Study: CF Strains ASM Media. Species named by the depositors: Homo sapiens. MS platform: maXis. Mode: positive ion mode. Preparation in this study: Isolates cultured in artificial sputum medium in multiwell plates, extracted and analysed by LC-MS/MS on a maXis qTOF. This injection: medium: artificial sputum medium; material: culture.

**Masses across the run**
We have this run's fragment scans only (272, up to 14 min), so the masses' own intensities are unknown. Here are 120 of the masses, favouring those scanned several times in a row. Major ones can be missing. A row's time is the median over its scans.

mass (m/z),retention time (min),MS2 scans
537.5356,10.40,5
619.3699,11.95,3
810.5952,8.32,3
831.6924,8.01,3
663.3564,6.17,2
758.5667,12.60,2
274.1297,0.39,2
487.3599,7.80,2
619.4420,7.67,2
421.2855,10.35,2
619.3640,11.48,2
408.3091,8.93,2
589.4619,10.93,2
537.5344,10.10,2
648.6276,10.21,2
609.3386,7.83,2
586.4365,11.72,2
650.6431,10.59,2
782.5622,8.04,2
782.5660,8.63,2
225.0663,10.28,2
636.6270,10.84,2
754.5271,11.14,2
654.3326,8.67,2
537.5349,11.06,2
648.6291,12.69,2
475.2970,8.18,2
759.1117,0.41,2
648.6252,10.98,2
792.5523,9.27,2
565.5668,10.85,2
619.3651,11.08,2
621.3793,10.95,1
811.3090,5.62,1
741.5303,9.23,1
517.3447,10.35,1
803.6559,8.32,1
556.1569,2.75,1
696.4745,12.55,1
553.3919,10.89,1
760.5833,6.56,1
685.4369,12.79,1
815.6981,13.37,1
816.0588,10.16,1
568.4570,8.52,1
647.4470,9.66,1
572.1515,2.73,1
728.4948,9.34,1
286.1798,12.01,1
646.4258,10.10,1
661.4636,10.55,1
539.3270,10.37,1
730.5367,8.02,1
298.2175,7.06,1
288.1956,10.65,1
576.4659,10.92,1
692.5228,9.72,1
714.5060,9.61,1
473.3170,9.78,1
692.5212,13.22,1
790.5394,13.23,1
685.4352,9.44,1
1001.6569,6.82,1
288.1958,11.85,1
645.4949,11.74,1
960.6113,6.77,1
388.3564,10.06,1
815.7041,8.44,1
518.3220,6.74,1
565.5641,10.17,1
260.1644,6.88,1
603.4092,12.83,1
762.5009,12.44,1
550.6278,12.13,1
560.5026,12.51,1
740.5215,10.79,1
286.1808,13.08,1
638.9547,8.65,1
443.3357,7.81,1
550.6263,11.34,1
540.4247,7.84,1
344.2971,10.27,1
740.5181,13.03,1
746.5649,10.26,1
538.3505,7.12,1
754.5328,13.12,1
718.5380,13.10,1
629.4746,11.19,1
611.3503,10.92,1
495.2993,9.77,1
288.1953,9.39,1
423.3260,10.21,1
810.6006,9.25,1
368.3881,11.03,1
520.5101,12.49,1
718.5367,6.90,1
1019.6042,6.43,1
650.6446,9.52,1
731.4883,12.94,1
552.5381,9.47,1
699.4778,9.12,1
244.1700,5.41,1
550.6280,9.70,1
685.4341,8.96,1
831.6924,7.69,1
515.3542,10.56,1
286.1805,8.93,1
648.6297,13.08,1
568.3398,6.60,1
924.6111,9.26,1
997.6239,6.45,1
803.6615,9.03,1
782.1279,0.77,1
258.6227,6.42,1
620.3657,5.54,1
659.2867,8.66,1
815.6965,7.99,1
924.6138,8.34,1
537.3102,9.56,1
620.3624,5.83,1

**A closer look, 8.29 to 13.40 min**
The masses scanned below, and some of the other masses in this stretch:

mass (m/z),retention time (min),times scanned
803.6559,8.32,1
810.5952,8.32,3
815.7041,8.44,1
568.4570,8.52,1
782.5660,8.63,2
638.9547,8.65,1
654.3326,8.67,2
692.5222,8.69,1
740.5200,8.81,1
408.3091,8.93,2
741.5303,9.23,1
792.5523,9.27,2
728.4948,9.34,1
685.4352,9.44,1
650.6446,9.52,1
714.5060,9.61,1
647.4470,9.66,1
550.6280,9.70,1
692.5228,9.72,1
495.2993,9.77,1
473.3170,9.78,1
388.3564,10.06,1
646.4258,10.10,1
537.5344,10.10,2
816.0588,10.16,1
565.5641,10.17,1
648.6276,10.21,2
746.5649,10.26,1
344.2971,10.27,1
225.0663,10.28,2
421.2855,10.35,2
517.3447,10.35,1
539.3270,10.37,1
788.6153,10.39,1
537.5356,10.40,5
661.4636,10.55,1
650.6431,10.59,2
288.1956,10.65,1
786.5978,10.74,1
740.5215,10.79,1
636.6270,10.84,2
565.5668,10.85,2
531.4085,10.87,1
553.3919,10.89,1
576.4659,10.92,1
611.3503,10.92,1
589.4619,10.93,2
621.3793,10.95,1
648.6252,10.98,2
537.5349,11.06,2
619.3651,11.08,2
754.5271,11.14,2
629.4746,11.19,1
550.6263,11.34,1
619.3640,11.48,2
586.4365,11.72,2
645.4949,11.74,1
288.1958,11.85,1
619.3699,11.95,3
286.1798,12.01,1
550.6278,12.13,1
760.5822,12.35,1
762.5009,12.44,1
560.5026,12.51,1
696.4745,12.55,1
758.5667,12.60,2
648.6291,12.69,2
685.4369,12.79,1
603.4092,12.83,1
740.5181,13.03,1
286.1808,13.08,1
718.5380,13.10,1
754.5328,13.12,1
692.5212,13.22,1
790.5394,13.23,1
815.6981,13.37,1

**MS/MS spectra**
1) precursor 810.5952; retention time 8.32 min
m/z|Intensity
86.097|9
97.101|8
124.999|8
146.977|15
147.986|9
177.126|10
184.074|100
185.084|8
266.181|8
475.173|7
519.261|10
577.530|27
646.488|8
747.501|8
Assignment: Likely the lipid PC 38:4 (C46H84NO8P, [M+H]+). Confidence 0.76.
Peak formulas, by exact mass:
  184.074 C5H15NO4P+
  124.999 C2H6O4P+
  97.101 C7H13+
  86.097 C5H12N+

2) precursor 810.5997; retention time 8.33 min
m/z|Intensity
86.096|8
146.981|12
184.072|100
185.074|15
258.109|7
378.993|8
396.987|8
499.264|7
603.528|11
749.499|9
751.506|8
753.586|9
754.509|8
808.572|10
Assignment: C46H85NO8P+; most likely C46H84NO8P as [M+H]+. No structure assigned. Confidence 0.89. Class: Glycerophospholipids.
Peak formulas, by exact mass:
  258.109 C8H21NO6P+
  184.072 C5H15NO4P+
  86.096 C5H12N+

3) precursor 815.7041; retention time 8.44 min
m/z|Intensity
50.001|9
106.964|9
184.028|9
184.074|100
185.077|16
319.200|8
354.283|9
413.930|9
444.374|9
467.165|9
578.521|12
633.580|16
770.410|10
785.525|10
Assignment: Fragments are those of a sphingomyelin. Mass fits SM 42:1;O2, C47H95N2O6P, as [M+H]+.
Peak formulas, by exact mass:
  184.074 C5H15NO4P+

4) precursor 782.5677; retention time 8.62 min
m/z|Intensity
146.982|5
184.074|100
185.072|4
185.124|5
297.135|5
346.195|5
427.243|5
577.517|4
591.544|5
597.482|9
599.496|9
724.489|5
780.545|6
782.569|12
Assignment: Tentative composition C44H81NO8P+. Confidence 0.65. Class: Glycerophospholipids.
Peak formulas, by exact mass:
  782.569 precursor
  724.489 C40H71NO8P+ (C4H10 lost)
  597.482 C32H70O7P+
  591.544 C35H76O4P+
  577.517 C37H69O4+
  184.074 C5H15NO4P+

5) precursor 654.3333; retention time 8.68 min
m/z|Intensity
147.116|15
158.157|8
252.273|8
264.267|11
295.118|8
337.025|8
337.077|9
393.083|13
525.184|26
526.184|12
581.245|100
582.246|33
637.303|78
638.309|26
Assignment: Tentative composition C33H54NO8P2+. This spectrum alone may not be enough to confirm it. Confidence 0.64.
Peak formulas, by exact mass:
  637.303 C33H51O8P2+ (NH3 lost)
  581.245 C29H43O8P2+ (C4H11N lost)
  525.184 C25H35O8P2+
  393.083 C15H23O8P2+
  264.267 C18H34N+
  147.116 C11H15+
Candidates for C33H50O8P2 [M+NH4]+, with the chance of each:
  CC(C)(C)c1ccc(OP2(=O)OCC3(CO2)COP(=O)(Oc2ccc(C(C)(C)C)cc2C(C)(C)C)OC3)c(C(C)(C)C)c1 0.30
  none of these 0.70

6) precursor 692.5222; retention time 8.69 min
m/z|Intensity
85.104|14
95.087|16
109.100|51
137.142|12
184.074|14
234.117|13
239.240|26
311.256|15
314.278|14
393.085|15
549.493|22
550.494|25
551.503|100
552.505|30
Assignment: Ion formula C37H75NO8P+; adduct and structure open. Confidence 0.99. Class: Glycerophospholipids.
Peak formulas, by exact mass:
  551.503 C35H67O4+
  550.494 C31H69NO4P+
  311.256 C19H35O3+
  109.100 C8H13+
  95.087 C7H11+

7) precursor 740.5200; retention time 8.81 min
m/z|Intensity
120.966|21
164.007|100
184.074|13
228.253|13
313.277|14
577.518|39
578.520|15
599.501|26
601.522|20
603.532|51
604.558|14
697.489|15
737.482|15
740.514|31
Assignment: Tentative composition C39H76NNaO8P+. Confidence 0.51.
Peak formulas, by exact mass:
  740.514 precursor
  603.532 C37H72NaO4+
  599.501 C37H68NaO4+
  164.007 C2H8NNaO4P+

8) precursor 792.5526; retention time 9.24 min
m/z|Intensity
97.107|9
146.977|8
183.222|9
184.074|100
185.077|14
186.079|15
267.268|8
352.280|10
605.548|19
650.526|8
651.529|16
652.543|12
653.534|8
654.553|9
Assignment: Tentative composition C45H79NO8P+. Confidence 0.82. Class: Glycerophospholipids.
Peak formulas, by exact mass:
  652.543 C39H75NO4P+
  650.526 C39H73NO4P+
  605.548 C39H73O4+
  267.268 C18H35O+
  184.074 C5H15NO4P+

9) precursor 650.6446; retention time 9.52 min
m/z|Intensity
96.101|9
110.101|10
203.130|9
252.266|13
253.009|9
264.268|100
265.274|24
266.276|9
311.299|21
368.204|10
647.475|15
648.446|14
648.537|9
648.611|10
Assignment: ceramide; Cer 18:1;O2/24:0; C42H83NO3; [M+H]+.
Peak formulas, by exact mass:
  264.268 C18H34N+

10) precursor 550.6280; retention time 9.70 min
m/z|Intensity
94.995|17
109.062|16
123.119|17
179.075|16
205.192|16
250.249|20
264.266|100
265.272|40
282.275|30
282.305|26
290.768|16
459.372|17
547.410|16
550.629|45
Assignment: Tentative composition C38H80N+. Some main peaks are unassigned, so the spectrum may be mixed.

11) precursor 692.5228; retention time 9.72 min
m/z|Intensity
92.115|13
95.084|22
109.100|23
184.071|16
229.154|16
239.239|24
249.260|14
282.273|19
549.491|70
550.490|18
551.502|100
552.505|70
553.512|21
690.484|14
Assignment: Ion formula C37H75NO8P+; adduct and structure open. Confidence 0.98. Class: Glycerophospholipids.
Peak formulas, by exact mass:
  551.502 C35H67O4+
  549.491 C35H65O4+
  249.260 C18H33+
  109.100 C8H13+
  95.084 C7H11+

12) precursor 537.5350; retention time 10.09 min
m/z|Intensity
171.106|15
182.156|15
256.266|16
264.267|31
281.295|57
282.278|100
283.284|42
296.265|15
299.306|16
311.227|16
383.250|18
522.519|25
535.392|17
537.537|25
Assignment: Tentative composition C34H69N2O2+. A better scan would help confirm this.

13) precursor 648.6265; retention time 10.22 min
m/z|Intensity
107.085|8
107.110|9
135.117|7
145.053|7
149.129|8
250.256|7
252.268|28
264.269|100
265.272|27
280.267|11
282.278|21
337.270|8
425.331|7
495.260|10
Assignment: Level 3: Cer 18:1;O2/24:1 | C42H81NO3 | [M+H]+.
Peak formulas, by exact mass:
  282.278 C18H36NO+
  264.269 C18H34N+
  252.268 C17H34N+
  135.117 C10H15+
  107.085 C8H11+

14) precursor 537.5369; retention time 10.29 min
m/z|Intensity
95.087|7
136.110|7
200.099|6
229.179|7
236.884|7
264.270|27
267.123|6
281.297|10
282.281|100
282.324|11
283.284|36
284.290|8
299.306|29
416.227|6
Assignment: Tentative composition C34H69N2O2+. Confidence 0.67.
Peak formulas, by exact mass:
  299.306 C18H39N2O+
  282.281 C18H36NO+
  281.297 C18H37N2+
  264.270 C18H34N+
  95.087 C7H11+
Candidates for C34H68N2O2 [M+H]+, with the chance of each:
  N-[2-(hexadecanoylamino)ethyl]hexadecanamide, CCCCCCCCCCCCCCCC(=O)NCCNC(=O)CCCCCCCCCCCCCCC 0.29
  2-hexyl-N-[2-(2-hexyldecanoylamino)ethyl]decanamide, CCCCCCCCC(CCCCCC)C(=O)NCCNC(=O)C(CCCCCC)CCCCCCCC 0.04
  none of these 0.67

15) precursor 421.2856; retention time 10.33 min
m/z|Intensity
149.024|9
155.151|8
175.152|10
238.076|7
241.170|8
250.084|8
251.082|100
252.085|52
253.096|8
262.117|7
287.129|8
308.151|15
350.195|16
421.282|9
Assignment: C27H37N2O2+; most likely C27H36N2O2 as [M+H]+. No structure assigned. Confidence 0.79. Class: Anthracenes.
Peak formulas, by exact mass:
  421.282 precursor
  253.096 C15H13N2O2+
  251.082 C15H11N2O2+
  250.084 C16H12NO2+
  241.170 C16H21N2+
Candidates for C27H36N2O2 [M+H]+, with the chance of each:
  CCCCC(CC)CNc1ccc(NCCC(C)C)c2c1C(=O)c1ccccc1C2=O 0.20
  1-(2-ethylhexylamino)-4-(pentylamino)anthracene-9,10-dione, CCCCCNc1ccc(NCC(CC)CCCC)c2c1C(=O)c1ccccc1C2=O 0.20
  none of these 0.60

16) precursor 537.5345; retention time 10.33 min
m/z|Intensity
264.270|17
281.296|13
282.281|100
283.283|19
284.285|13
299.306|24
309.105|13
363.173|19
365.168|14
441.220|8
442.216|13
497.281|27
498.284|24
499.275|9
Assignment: Tentative composition C34H69N2O2+. Confidence 0.64. Class: Fatty Acyls.
Peak formulas, by exact mass:
  299.306 C18H39N2O+
  282.281 C18H36NO+
  281.296 C18H37N2+
  264.270 C18H34N+
Candidates for C34H68N2O2 [M+H]+, with the chance of each:
  N-[2-(hexadecanoylamino)ethyl]hexadecanamide, CCCCCCCCCCCCCCCC(=O)NCCNC(=O)CCCCCCCCCCCCCCC 0.38
  2-hexyl-N-[2-(2-hexyldecanoylamino)ethyl]decanamide, CCCCCCCCC(CCCCCC)C(=O)NCCNC(=O)C(CCCCCC)CCCCCCCC 0.03
  none of these 0.59

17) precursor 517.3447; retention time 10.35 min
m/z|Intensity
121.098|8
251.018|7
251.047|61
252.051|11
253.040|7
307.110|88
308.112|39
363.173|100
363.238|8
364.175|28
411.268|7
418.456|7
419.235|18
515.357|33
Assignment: C31H50O4P+; most likely C31H49O4P as [M+H]+. No structure assigned. Confidence 0.90. Class: Organic phosphoric acids and derivatives.
Peak formulas, by exact mass:
  419.235 C24H36O4P+ (C7H14 lost)
  411.268 C23H40O4P+
  363.173 C20H28O4P+
  307.110 C16H20O4P+
Candidates for C31H49O4P [M+H]+, with the chance of each:
  CC(C)OP(=O)(Oc1ccc(C(C)(C)C)cc1C(C)(C)C)Oc1ccc(C(C)(C)C)cc1C(C)(C)C (in silico) 0.14
  CCCOP(=O)(Oc1ccc(C(C)(C)C)cc1C(C)(C)C)Oc1ccc(C(C)(C)C)cc1C(C)(C)C (in silico) 0.06
  none of these 0.80

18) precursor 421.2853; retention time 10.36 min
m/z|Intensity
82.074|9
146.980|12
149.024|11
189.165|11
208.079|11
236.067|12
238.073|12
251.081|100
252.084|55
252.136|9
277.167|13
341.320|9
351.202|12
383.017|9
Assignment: C27H37N2O2+; most likely C27H36N2O2 as [M+H]+. No structure assigned. Some main peaks are unassigned, so the spectrum may be mixed.

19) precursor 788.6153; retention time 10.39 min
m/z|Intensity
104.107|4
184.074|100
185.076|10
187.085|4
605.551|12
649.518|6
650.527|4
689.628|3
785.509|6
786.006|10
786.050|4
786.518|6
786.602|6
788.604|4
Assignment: Level 3: PC 36:1 | C44H86NO8P | [M+H]+.
Peak formulas, by exact mass:
  649.518 C36H74O7P+
  605.551 C39H73O4+
  184.074 C5H15NO4P+

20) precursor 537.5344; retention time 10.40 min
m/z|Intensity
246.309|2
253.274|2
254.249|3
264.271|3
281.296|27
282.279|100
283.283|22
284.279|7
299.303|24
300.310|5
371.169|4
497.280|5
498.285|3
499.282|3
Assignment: Tentatively N-[2-(hexadecanoylamino)ethyl]hexadecanamide, CCCCCCCCCCCCCCCC(=O)NCCNC(=O)CCCCCCCCCCCCCCC or a related isomer (C34H68N2O2, [M+H]+). Confidence 0.65. Class: Fatty Acyls.
Peak formulas, by exact mass:
  299.303 C18H39N2O+
  282.279 C18H36NO+
  281.296 C18H37N2+

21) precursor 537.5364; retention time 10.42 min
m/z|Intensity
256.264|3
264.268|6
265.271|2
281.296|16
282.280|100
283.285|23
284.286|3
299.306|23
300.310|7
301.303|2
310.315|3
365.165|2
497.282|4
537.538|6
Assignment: Tentatively N-[2-(hexadecanoylamino)ethyl]hexadecanamide, CCCCCCCCCCCCCCCC(=O)NCCNC(=O)CCCCCCCCCCCCCCC or a related isomer (C34H68N2O2, [M+H]+). Confidence 0.65. Class: Fatty Acyls.
Peak formulas, by exact mass:
  537.538 precursor
  299.306 C18H39N2O+
  282.280 C18H36NO+
  281.296 C18H37N2+
  264.268 C18H34N+

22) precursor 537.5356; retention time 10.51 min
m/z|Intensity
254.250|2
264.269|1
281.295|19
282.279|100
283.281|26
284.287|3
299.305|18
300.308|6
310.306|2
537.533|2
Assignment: Tentatively N-[2-(hexadecanoylamino)ethyl]hexadecanamide, CCCCCCCCCCCCCCCC(=O)NCCNC(=O)CCCCCCCCCCCCCCC or a related isomer (C34H68N2O2, [M+H]+). Confidence 0.68. Class: Fatty Acyls.
Peak formulas, by exact mass:
  537.533 precursor
  299.305 C18H39N2O+
  282.279 C18H36NO+
  281.295 C18H37N2+

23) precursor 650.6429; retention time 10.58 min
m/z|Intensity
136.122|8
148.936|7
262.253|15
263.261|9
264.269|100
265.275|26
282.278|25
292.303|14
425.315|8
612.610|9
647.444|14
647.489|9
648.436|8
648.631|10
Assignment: Cer 18:1;O2/24:0, C42H83NO3, [M+H]+; ceramide by its class-specific fragments.
Peak formulas, by exact mass:
  282.278 C18H36NO+
  264.269 C18H34N+
  262.253 C18H32N+

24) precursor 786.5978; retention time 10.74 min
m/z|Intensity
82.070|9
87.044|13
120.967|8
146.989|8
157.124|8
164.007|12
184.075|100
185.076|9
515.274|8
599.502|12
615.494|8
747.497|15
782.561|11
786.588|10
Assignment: Level 3: PC 36:2 | C44H84NO8P | [M+H]+.
Peak formulas, by exact mass:
  184.075 C12H10NO+
  157.124 C9H17O2+
  87.044 C4H7O2+

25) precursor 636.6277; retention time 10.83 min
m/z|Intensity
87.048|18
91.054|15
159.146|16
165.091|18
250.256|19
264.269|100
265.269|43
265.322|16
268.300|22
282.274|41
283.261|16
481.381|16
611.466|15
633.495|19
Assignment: Tentatively the lipid Cer 41:1;O2 (C41H81NO3, [M+H]+). Some main peaks are unassigned, so the spectrum may be mixed.

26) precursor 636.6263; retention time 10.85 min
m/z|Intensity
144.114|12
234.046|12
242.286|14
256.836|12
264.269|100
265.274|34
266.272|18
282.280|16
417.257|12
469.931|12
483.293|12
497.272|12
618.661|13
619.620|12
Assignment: Fragments are those of a ceramide. Mass fits Cer 18:1;O2/23:0, C41H81NO3, as [M+H]+.
Peak formulas, by exact mass:
  282.280 C18H36NO+
  264.269 C18H34N+
  242.286 C16H36N+

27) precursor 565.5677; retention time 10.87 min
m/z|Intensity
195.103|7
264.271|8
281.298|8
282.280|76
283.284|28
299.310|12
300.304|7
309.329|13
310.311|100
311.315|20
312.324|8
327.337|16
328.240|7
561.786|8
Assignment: Tentative composition C36H73N2O2+. Confidence 0.79.
Peak formulas, by exact mass:
  327.337 C20H43N2O+
  312.324 C20H42NO+
  310.311 C20H40NO+
  309.329 C20H41N2+
  282.280 C18H36NO+
  264.271 C18H34N+
Candidates for C36H72N2O2 [M+H]+, with the chance of each:
  N-[2-(hexadecanoylamino)ethyl]octadecanamide, CCCCCCCCCCCCCCCCCC(=O)NCCNC(=O)CCCCCCCCCCCCCCC 0.18
  N-[4-(hexadecanoylamino)butyl]hexadecanamide, CCCCCCCCCCCCCCCC(=O)NCCCCNC(=O)CCCCCCCCCCCCCCC 0.10
  none of these 0.72

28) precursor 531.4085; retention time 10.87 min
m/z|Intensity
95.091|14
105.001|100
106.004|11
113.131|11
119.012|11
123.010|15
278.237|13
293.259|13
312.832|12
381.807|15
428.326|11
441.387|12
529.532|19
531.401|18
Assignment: Tentatively Didodecyl 3,3'-sulphinylbispropionate, CCCCCCCCCCCCOC(=O)CC[S+]([O-])CCC(=O)OCCCCCCCCCCCC or a related isomer (C30H58O5S, [M+H]+).

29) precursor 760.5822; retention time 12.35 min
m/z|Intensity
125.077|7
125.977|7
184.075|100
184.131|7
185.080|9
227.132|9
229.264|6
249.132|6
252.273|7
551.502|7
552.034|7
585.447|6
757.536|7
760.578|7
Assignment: Lipid: PC 34:1 (C42H82NO8P, [M+H]+). Only the total of carbons and double bonds is known.
Peak formulas, by exact mass:
  760.578 precursor
  585.447 C30H66O8P+
  551.502 C35H67O4+
  184.075 C12H10NO+

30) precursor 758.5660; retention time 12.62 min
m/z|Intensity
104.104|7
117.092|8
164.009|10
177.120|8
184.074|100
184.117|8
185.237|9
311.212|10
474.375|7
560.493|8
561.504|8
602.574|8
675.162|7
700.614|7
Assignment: Lipid PC 34:2 (C42H80NO8P, [M+H]+); chains and positions are not fixed. Confidence 0.98.
Peak formulas, by exact mass:
  474.375 C26H53NO4P+
  184.074 C5H15NO4P+
  117.092 C6H13O2+

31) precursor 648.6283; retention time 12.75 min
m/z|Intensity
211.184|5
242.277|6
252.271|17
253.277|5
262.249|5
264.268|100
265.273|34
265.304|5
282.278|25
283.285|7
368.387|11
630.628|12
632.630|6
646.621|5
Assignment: The fragments point to ceramide: Cer 18:1;O2/24:1, C42H81NO3, [M+H]+.
Peak formulas, by exact mass:
  368.387 C24H50NO+
  282.278 C18H36NO+
  264.268 C18H34N+

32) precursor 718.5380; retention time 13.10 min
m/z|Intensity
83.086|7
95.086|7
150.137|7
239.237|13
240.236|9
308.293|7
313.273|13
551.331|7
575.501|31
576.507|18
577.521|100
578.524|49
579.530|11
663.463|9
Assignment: Ion formula C39H77NO8P+; adduct and structure open. Confidence 0.98. Class: Glycerophospholipids.
Peak formulas, by exact mass:
  577.521 C37H69O4+
  576.507 C33H71NO4P+
  575.501 C37H67O4+
  313.273 C19H37O3+
  308.293 C20H38NO+
  239.237 C16H31O+
  95.086 C7H11+
  83.086 C6H11+

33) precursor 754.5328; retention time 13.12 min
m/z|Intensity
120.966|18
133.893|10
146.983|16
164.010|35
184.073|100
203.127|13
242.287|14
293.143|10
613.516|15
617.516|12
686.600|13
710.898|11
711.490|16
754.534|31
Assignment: Ion formula C40H78NNaO8P+; adduct and structure open. Confidence 0.93. Class: Glycerophospholipids. This ion alone may not settle the call.
Peak formulas, by exact mass:
  754.534 precursor
  711.490 C38H73NaO8P+ (C2H5N lost)
  613.516 C38H70NaO4+
  203.127 C10H19O4+
  146.983 C4H4O4P+

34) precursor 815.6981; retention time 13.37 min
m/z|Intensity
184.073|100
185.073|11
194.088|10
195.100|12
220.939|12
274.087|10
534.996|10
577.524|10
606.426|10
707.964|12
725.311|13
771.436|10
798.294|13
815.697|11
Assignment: sphingomyelin; SM 42:1;O2; C47H95N2O6P; [M+H]+. Only the total of carbons and double bonds is known.
Peak formulas, by exact mass:
  815.697 precursor
  184.073 C5H15NO4P+

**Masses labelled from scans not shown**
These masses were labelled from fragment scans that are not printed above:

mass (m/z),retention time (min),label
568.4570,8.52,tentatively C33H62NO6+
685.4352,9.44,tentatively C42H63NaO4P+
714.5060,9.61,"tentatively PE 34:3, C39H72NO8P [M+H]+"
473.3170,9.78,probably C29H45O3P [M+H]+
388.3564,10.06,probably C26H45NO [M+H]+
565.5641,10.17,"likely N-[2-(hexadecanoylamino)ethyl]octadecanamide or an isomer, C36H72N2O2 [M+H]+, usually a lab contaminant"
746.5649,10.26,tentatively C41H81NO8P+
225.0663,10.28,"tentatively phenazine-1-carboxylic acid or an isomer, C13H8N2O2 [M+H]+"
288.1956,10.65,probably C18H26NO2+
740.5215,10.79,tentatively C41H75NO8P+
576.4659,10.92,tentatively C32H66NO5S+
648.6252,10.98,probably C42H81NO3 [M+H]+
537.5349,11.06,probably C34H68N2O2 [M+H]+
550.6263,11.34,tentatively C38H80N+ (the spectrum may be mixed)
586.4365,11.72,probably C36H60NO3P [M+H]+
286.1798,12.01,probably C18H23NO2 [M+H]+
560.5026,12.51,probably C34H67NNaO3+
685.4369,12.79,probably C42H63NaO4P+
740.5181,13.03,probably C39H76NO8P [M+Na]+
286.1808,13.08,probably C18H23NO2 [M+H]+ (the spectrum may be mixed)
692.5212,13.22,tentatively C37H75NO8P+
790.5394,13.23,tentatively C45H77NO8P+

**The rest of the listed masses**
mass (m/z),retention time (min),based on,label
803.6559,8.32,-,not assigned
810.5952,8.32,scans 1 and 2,"likely PC 38:4, C46H84NO8P [M+H]+"
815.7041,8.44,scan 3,"SM 42:1;O2, C47H95N2O6P [M+H]+"
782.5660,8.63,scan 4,tentatively C44H81NO8P+
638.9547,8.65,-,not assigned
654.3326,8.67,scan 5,tentatively C33H54NO8P2+
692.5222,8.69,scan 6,C37H75NO8P+
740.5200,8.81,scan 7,tentatively C39H76NNaO8P+
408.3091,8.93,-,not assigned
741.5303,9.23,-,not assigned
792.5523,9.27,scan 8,tentatively C45H79NO8P+
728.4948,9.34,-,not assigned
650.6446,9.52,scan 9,"Cer 18:1;O2/24:0, C42H83NO3 [M+H]+"
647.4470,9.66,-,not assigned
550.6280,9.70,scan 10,tentatively C38H80N+ (the spectrum may be mixed)
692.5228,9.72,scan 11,C37H75NO8P+
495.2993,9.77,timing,probably [M+Na]+ of the molecule that gives 473.3170 (C29H45O3P)
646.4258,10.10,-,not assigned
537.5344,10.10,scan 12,tentatively C34H69N2O2+
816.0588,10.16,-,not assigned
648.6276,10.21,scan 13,"Cer 18:1;O2/24:1, C42H81NO3 [M+H]+"
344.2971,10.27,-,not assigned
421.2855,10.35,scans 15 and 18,probably C27H36N2O2 [M+H]+
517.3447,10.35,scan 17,probably C31H49O4P [M+H]+
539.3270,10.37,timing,probably [M+Na]+ of the molecule that gives 517.3447 (C31H49O4P)
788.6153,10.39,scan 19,"PC 36:1, C44H86NO8P [M+H]+"
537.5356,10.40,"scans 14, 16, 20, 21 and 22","tentatively N-[2-(hexadecanoylamino)ethyl]hexadecanamide or an isomer, C34H68N2O2 [M+H]+, usually a lab contaminant"
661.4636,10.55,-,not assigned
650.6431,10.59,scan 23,"Cer 18:1;O2/24:0, C42H83NO3 [M+H]+"
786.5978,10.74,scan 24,"PC 36:2, C44H84NO8P [M+H]+"
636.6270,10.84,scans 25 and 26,"Cer 18:1;O2/23:0, C41H81NO3 [M+H]+"
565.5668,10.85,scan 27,tentatively C36H73N2O2+
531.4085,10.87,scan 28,"tentatively Didodecyl 3,3'-sulphinylbispropionate or an isomer, C30H58O5S [M+H]+, usually a lab contaminant"
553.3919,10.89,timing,"probably [M+Na]+ of the molecule that gives 531.4085 (tentatively Didodecyl 3,3'-sulphinylbispropionate or an isomer), usually a lab contaminant"
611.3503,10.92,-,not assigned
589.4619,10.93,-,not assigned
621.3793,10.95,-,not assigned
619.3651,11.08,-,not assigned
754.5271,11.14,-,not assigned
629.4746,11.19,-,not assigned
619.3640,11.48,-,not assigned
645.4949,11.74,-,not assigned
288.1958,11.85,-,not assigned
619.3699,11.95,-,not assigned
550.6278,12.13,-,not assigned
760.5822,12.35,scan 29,"PC 34:1, C42H82NO8P [M+H]+"
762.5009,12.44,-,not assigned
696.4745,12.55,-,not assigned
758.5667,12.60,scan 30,"PC 34:2, C42H80NO8P [M+H]+"
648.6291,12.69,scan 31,"Cer 18:1;O2/24:1, C42H81NO3 [M+H]+"
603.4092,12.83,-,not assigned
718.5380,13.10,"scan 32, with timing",probably [M+H]+ of the molecule that gives 740.5181 (C39H76NO8P)
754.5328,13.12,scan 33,probably C40H78NNaO8P+
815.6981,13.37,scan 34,"SM 42:1;O2, C47H95N2O6P [M+H]+"

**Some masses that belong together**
- At 9.78 min, 2 masses probably come from one molecule, C29H45O3P: 473.3170 [M+H]+ and 495.2993 [M+Na]+.
- At 10.35 min, 2 masses probably come from one molecule, C31H49O4P: 517.3447 [M+H]+ and 539.3270 [M+Na]+.
- At 10.87 min, 2 masses probably come from one molecule, tentatively Didodecyl 3,3'-sulphinylbispropionate or an isomer (C30H58O5S), usually a lab contaminant: 531.4085 [M+H]+ and 553.3919 [M+Na]+.
- At 13.03 min, 2 masses probably come from one molecule, C39H76NO8P: 740.5181 [M+Na]+ and 718.5380 [M+H]+.